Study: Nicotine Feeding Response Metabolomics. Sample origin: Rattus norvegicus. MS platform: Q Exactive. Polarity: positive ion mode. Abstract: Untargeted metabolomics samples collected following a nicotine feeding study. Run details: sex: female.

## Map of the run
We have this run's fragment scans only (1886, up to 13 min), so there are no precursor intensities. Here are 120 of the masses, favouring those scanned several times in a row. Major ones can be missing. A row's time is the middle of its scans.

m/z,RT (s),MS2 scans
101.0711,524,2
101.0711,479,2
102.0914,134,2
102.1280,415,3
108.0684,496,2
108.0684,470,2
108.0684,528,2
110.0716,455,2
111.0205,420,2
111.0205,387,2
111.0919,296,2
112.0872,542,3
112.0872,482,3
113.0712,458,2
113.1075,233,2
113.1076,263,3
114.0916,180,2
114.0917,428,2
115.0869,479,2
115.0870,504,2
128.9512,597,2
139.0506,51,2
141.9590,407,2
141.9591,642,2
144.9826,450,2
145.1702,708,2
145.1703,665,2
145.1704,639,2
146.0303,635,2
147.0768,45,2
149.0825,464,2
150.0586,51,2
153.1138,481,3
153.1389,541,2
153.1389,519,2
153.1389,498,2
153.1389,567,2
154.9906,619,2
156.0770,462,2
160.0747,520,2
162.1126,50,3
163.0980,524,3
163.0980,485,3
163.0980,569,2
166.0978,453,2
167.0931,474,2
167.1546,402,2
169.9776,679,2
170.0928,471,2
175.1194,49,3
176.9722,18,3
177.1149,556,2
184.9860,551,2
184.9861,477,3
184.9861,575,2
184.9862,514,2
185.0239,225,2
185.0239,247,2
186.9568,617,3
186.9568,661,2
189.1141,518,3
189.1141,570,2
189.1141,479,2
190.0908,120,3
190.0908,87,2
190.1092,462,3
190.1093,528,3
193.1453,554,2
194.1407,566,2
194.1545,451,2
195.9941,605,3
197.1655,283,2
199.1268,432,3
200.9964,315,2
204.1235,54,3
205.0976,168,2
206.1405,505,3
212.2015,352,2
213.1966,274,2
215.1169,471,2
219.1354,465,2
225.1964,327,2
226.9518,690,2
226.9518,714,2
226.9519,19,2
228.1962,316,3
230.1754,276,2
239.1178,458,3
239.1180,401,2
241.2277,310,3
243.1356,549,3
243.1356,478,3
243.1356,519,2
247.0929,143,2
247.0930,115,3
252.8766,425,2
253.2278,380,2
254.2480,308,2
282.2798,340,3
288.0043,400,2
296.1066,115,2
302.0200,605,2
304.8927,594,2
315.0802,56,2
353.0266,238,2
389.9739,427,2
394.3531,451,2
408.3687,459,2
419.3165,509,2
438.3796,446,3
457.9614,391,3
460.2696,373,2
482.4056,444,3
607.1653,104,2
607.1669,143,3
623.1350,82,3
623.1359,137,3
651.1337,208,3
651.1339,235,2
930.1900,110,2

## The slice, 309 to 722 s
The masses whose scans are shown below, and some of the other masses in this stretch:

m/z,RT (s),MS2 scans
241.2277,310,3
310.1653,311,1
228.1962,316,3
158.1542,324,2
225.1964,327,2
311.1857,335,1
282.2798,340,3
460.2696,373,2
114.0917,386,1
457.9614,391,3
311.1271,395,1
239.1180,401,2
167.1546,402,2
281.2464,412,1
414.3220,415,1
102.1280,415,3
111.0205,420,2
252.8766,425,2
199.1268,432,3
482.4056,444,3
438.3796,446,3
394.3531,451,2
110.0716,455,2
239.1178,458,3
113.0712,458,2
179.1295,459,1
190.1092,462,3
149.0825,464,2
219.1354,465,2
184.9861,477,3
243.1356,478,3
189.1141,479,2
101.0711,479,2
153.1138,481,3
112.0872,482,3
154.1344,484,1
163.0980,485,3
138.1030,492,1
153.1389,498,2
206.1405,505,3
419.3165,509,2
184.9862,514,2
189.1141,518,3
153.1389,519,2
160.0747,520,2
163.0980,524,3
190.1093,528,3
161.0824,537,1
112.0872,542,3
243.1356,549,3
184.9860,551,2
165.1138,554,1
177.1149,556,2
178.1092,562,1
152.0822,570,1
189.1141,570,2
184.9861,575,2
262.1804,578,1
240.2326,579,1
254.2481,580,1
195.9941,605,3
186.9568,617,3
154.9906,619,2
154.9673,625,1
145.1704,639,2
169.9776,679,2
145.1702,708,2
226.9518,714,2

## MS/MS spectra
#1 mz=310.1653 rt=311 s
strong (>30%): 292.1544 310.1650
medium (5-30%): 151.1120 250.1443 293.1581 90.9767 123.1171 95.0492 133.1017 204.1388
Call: The ion is C16H24NO5+. (p = 0.99).
Peak formulas, by exact mass: 95.0492 = C6H7O+; 123.1171 = C9H15+; 133.1017 = C10H13+; 151.1120 = C10H15O+; 204.1388 = C13H18NO+; 250.1443 = C14H20NO3+; 292.1544 = C16H22NO4+; 310.1650 = C16H24NO5+ precursor

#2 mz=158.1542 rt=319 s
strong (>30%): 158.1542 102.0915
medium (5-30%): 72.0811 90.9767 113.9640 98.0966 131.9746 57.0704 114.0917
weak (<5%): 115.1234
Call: Ion C9H20NO+, likely [M+H]+ of C9H19NO; structure open. (p = 0.90).
Peak formulas, by exact mass: 57.0704 = C4H9+; 72.0811 = C4H10N+; 98.0966 = C6H12N+; 102.0915 = C5H12NO+; 114.0917 = C6H12NO+; 158.1542 = C9H20NO+ precursor
Candidates for C9H19NO [M+H]+, with the chance of each: N-(2-methylpropyl)pentanamide, CCCCC(=O)NCC(C)C (11%); 3-methyl-N-(2-methylpropyl)butanamide, CC(C)CNC(=O)CC(C)C (8%); N,N-dibutylformamide, CCCCN(C=O)CCCC (4%); other (77%)

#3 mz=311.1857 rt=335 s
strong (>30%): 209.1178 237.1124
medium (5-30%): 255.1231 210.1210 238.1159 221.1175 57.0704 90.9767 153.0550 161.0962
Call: Best ion formula, uncertain: C17H27O5+. (p = 0.83).
Peak formulas, by exact mass: 57.0704 = C4H9+; 153.0550 = C8H9O3+; 161.0962 = C11H13O+; 209.1178 = C12H17O3+; 221.1175 = C13H17O3+; 237.1124 = C13H17O4+; 255.1231 = C13H19O5+

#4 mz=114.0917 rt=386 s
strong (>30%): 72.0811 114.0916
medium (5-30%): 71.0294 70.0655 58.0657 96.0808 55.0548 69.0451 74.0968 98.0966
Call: The ion is C6H12NO+. (p = 1.00).
Peak formulas, by exact mass: 55.0548 = C4H7+; 58.0657 = C3H8N+; 70.0655 = C4H8N+; 72.0811 = C4H10N+; 96.0808 = C6H10N+; 114.0916 = C6H12NO+ precursor

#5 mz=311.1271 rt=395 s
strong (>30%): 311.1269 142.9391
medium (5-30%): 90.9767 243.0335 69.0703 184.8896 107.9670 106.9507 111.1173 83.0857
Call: Small ions: 111.1173 C8H15+, 83.0857 C6H11+, 69.0703 C5H9+.

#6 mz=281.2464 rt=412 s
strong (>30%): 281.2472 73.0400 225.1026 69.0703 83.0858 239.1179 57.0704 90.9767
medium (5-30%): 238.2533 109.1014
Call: Best ion formula, uncertain: C18H33O2+.

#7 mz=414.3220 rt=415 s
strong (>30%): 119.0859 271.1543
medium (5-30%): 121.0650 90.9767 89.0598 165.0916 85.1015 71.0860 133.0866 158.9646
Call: Best ion formula, uncertain: C23H44NO5+. (p = 0.81).
Peak formulas, by exact mass: 71.0860 = C5H11+; 85.1015 = C6H13+; 119.0859 = C9H11+; 121.0650 = C8H9O+; 165.0916 = C10H13O2+; 271.1543 = C14H23O5+

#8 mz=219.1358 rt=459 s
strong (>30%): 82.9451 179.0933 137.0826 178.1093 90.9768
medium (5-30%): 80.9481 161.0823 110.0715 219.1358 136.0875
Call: The ion is C10H15N6+. A better scan would help confirm this.

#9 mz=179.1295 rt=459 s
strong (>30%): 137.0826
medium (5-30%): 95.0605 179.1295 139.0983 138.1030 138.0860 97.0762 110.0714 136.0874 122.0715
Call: The ion is C9H15N4+. (p = 1.00).
Peak formulas, by exact mass: 95.0605 = C5H7N2+; 97.0762 = C5H9N2+; 110.0714 = C5H8N3+; 122.0715 = C6H8N3+; 136.0874 = C7H10N3+; 137.0826 = C6H9N4+; 138.1030 = C7H12N3+; 139.0983 = C6H11N4+; 179.1295 = C9H15N4+ precursor

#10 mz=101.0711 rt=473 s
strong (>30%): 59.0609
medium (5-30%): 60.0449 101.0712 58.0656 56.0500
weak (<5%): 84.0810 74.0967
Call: Ion C4H9N2O+, likely [M+H]+ of C4H8N2O; structure open. (p = 0.81).
Peak formulas, by exact mass: 56.0500 = C3H6N+; 58.0656 = C3H8N+; 59.0609 = C2H7N2+; 60.0449 = C2H6NO+; 101.0712 = C4H9N2O+ precursor

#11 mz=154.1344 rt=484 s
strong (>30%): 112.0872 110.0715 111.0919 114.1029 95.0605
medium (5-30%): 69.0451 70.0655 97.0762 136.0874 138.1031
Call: Ion C8H16N3+, likely [M+H]+ of C8H15N3; structure open. (p = 0.84).
Peak formulas, by exact mass: 69.0451 = C3H5N2+; 70.0655 = C4H8N+; 95.0605 = C5H7N2+; 97.0762 = C5H9N2+; 110.0715 = C5H8N3+; 111.0919 = C6H11N2+; 112.0872 = C5H10N3+; 114.1029 = C5H12N3+; 138.1031 = C7H12N3+

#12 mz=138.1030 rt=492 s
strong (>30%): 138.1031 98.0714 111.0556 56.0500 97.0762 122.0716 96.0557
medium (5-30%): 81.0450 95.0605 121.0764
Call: The ion is C7H12N3+. (p = 0.96).
Peak formulas, by exact mass: 56.0500 = C3H6N+; 81.0450 = C4H5N2+; 95.0605 = C5H7N2+; 96.0557 = C4H6N3+; 97.0762 = C5H9N2+; 98.0714 = C4H8N3+; 121.0764 = C7H9N2+; 122.0716 = C6H8N3+; 138.1031 = C7H12N3+ precursor

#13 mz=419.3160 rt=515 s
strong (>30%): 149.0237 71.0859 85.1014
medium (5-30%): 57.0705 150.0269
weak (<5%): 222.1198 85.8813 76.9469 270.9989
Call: Formula C26H42O4 ([M+H]+), rings plus double bonds: 6. No structure assigned.
Peak formulas, by exact mass: 57.0705 = C4H9+; 71.0859 = C5H11+; 85.1014 = C6H13+; 149.0237 = C8H5O3+

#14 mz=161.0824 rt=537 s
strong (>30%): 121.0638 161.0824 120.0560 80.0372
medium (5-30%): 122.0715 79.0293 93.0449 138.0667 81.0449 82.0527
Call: Level 3: related to the [M+H-H2O]+ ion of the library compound, CCc1noc(C2CN=CNC2)n1, with -H2 (-2.0157 Da). That gives C8H9N4+. The formula is firmer than the structure.
Peak formulas, by exact mass: 79.0293 = C4H3N2+; 80.0372 = C4H4N2+•; 81.0449 = C4H5N2+; 93.0449 = C5H5N2+; 120.0560 = C6H6N3+; 121.0638 = C6H7N3+•; 122.0715 = C6H8N3+; 161.0824 = C8H9N4+ precursor

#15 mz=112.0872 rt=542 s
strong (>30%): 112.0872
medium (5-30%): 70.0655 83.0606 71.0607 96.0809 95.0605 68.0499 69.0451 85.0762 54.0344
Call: The ion is C5H10N3+. (p = 1.00).
Peak formulas, by exact mass: 54.0344 = C3H4N+; 68.0499 = C4H6N+; 69.0451 = C3H5N2+; 70.0655 = C4H8N+; 71.0607 = C3H7N2+; 83.0606 = C4H7N2+; 85.0762 = C4H9N2+; 95.0605 = C5H7N2+; 112.0872 = C5H10N3+ precursor

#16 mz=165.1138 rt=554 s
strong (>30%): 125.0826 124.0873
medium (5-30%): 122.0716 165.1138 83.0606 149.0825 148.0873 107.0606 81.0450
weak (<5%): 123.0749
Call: The ion is C8H13N4+. (p = 1.00).
Peak formulas, by exact mass: 81.0450 = C4H5N2+; 83.0606 = C4H7N2+; 107.0606 = C6H7N2+; 122.0716 = C6H8N3+; 124.0873 = C6H10N3+; 125.0826 = C5H9N4+; 148.0873 = C8H10N3+; 149.0825 = C7H9N4+; 165.1138 = C8H13N4+ precursor

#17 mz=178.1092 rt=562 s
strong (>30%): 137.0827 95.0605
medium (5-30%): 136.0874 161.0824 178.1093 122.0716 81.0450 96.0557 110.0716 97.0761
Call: The ion is C8H12N5+. (p = 1.00).
Peak formulas, by exact mass: 81.0450 = C4H5N2+; 95.0605 = C5H7N2+; 96.0557 = C4H6N3+; 97.0761 = C5H9N2+; 110.0716 = C5H8N3+; 122.0716 = C6H8N3+; 136.0874 = C7H10N3+; 137.0827 = C6H9N4+; 161.0824 = C8H9N4+; 178.1093 = C8H12N5+ precursor

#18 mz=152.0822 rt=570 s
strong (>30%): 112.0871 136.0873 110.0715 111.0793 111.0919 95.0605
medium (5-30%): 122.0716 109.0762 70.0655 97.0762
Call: The ion is C7H10N3O+. (p = 1.00).
Peak formulas, by exact mass: 70.0655 = C4H8N+; 95.0605 = C5H7N2+; 97.0762 = C5H9N2+; 109.0762 = C6H9N2+; 110.0715 = C5H8N3+; 122.0716 = C6H8N3+

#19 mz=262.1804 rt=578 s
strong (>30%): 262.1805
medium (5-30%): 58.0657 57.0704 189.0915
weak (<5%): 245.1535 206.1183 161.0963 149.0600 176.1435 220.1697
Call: The ion is C16H24NO2+. (p = 1.00).
Peak formulas, by exact mass: 57.0704 = C4H9+; 58.0657 = C3H8N+; 149.0600 = C9H9O2+; 161.0963 = C11H13O+; 176.1435 = C12H18N+; 189.0915 = C12H13O2+; 206.1183 = C12H16NO2+; 220.1697 = C14H22NO+; 245.1535 = C16H21O2+; 262.1805 = C16H24NO2+ precursor

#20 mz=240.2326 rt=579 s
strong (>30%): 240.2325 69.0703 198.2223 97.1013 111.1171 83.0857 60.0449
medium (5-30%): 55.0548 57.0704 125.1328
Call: The ion is C15H30NO+. (p = 1.00).
Peak formulas, by exact mass: 55.0548 = C4H7+; 57.0704 = C4H9+; 60.0449 = C2H6NO+; 69.0703 = C5H9+; 83.0857 = C6H11+; 97.1013 = C7H13+; 111.1171 = C8H15+; 125.1328 = C9H17+; 198.2223 = C13H28N+; 240.2325 = C15H30NO+ precursor

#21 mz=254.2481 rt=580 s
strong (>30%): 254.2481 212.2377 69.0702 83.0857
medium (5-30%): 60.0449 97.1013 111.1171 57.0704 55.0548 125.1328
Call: Ion C16H32NO+, likely [M+H]+ of C16H31NO; structure open. (p = 0.82).
Peak formulas, by exact mass: 55.0548 = C4H7+; 57.0704 = C4H9+; 60.0449 = C2H6NO+; 69.0702 = C5H9+; 83.0857 = C6H11+; 97.1013 = C7H13+; 111.1171 = C8H15+; 125.1328 = C9H17+; 212.2377 = C14H30N+; 254.2481 = C16H32NO+ precursor

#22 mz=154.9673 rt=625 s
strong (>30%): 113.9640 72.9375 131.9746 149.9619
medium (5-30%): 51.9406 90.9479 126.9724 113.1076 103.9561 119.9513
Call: Reads as inorganic or metal-containing ion. (p = 0.80)

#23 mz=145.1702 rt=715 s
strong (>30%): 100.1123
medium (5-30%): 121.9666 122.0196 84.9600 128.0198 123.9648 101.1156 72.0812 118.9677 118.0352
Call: Ion C8H21N2+, likely [M+H]+ of C8H20N2; structure open. (p = 0.92). Class: Organonitrogen compounds.
Peak formulas, by exact mass: 72.0812 = C4H10N+; 100.1123 = C6H14N+

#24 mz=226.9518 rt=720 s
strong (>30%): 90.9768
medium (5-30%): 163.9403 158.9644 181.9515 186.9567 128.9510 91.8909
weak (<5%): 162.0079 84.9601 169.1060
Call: Reads as salt cluster ion. (p = 0.80)

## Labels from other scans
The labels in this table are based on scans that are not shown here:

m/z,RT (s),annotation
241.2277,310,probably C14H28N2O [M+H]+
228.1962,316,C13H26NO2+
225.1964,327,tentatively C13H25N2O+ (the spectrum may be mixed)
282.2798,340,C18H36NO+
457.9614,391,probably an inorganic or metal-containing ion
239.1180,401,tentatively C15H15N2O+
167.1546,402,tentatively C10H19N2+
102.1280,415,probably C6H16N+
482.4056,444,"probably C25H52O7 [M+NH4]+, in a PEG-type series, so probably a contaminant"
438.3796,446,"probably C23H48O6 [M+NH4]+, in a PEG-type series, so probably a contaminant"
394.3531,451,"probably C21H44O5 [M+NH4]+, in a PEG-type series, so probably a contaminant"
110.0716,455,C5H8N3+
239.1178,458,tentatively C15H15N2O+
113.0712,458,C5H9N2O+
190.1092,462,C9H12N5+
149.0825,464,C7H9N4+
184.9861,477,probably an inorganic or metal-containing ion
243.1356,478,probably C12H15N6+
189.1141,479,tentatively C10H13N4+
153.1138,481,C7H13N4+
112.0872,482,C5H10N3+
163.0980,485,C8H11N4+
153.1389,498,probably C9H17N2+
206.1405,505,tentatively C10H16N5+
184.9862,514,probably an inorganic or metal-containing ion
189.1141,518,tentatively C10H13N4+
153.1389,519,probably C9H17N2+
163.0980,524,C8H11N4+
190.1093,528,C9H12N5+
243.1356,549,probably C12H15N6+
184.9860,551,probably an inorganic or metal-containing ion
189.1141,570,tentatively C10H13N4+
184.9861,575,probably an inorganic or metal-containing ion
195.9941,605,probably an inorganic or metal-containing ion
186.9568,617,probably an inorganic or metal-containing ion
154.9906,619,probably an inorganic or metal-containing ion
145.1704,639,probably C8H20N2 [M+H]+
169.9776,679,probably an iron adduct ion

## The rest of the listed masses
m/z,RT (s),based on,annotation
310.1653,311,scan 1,C16H24NO5+
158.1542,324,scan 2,probably C9H19NO [M+H]+
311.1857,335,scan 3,tentatively C17H27O5+
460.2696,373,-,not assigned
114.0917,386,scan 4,C6H12NO+
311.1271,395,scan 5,not assigned
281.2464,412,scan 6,tentatively C18H33O2+
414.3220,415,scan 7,tentatively C23H44NO5+
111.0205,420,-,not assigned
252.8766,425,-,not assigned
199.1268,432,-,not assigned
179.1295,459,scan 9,C9H15N4+
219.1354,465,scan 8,probably C10H15N6+
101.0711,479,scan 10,probably C4H8N2O [M+H]+
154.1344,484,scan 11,probably C8H15N3 [M+H]+
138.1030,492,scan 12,C7H12N3+
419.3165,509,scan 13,probably C26H42O4 [M+H]+
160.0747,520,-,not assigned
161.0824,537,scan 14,C8H9N4+
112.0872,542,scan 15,C5H10N3+
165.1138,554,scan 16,C8H13N4+
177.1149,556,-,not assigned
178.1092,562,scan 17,C8H12N5+
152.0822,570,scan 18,C7H10N3O+
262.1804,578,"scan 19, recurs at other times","C16H24NO2+ (perhaps background, or a peak's tail)"
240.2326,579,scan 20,C15H30NO+
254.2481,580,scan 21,probably C16H31NO [M+H]+
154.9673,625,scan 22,probably an inorganic or metal-containing ion
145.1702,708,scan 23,probably C8H20N2 [M+H]+
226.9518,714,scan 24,probably a salt cluster ion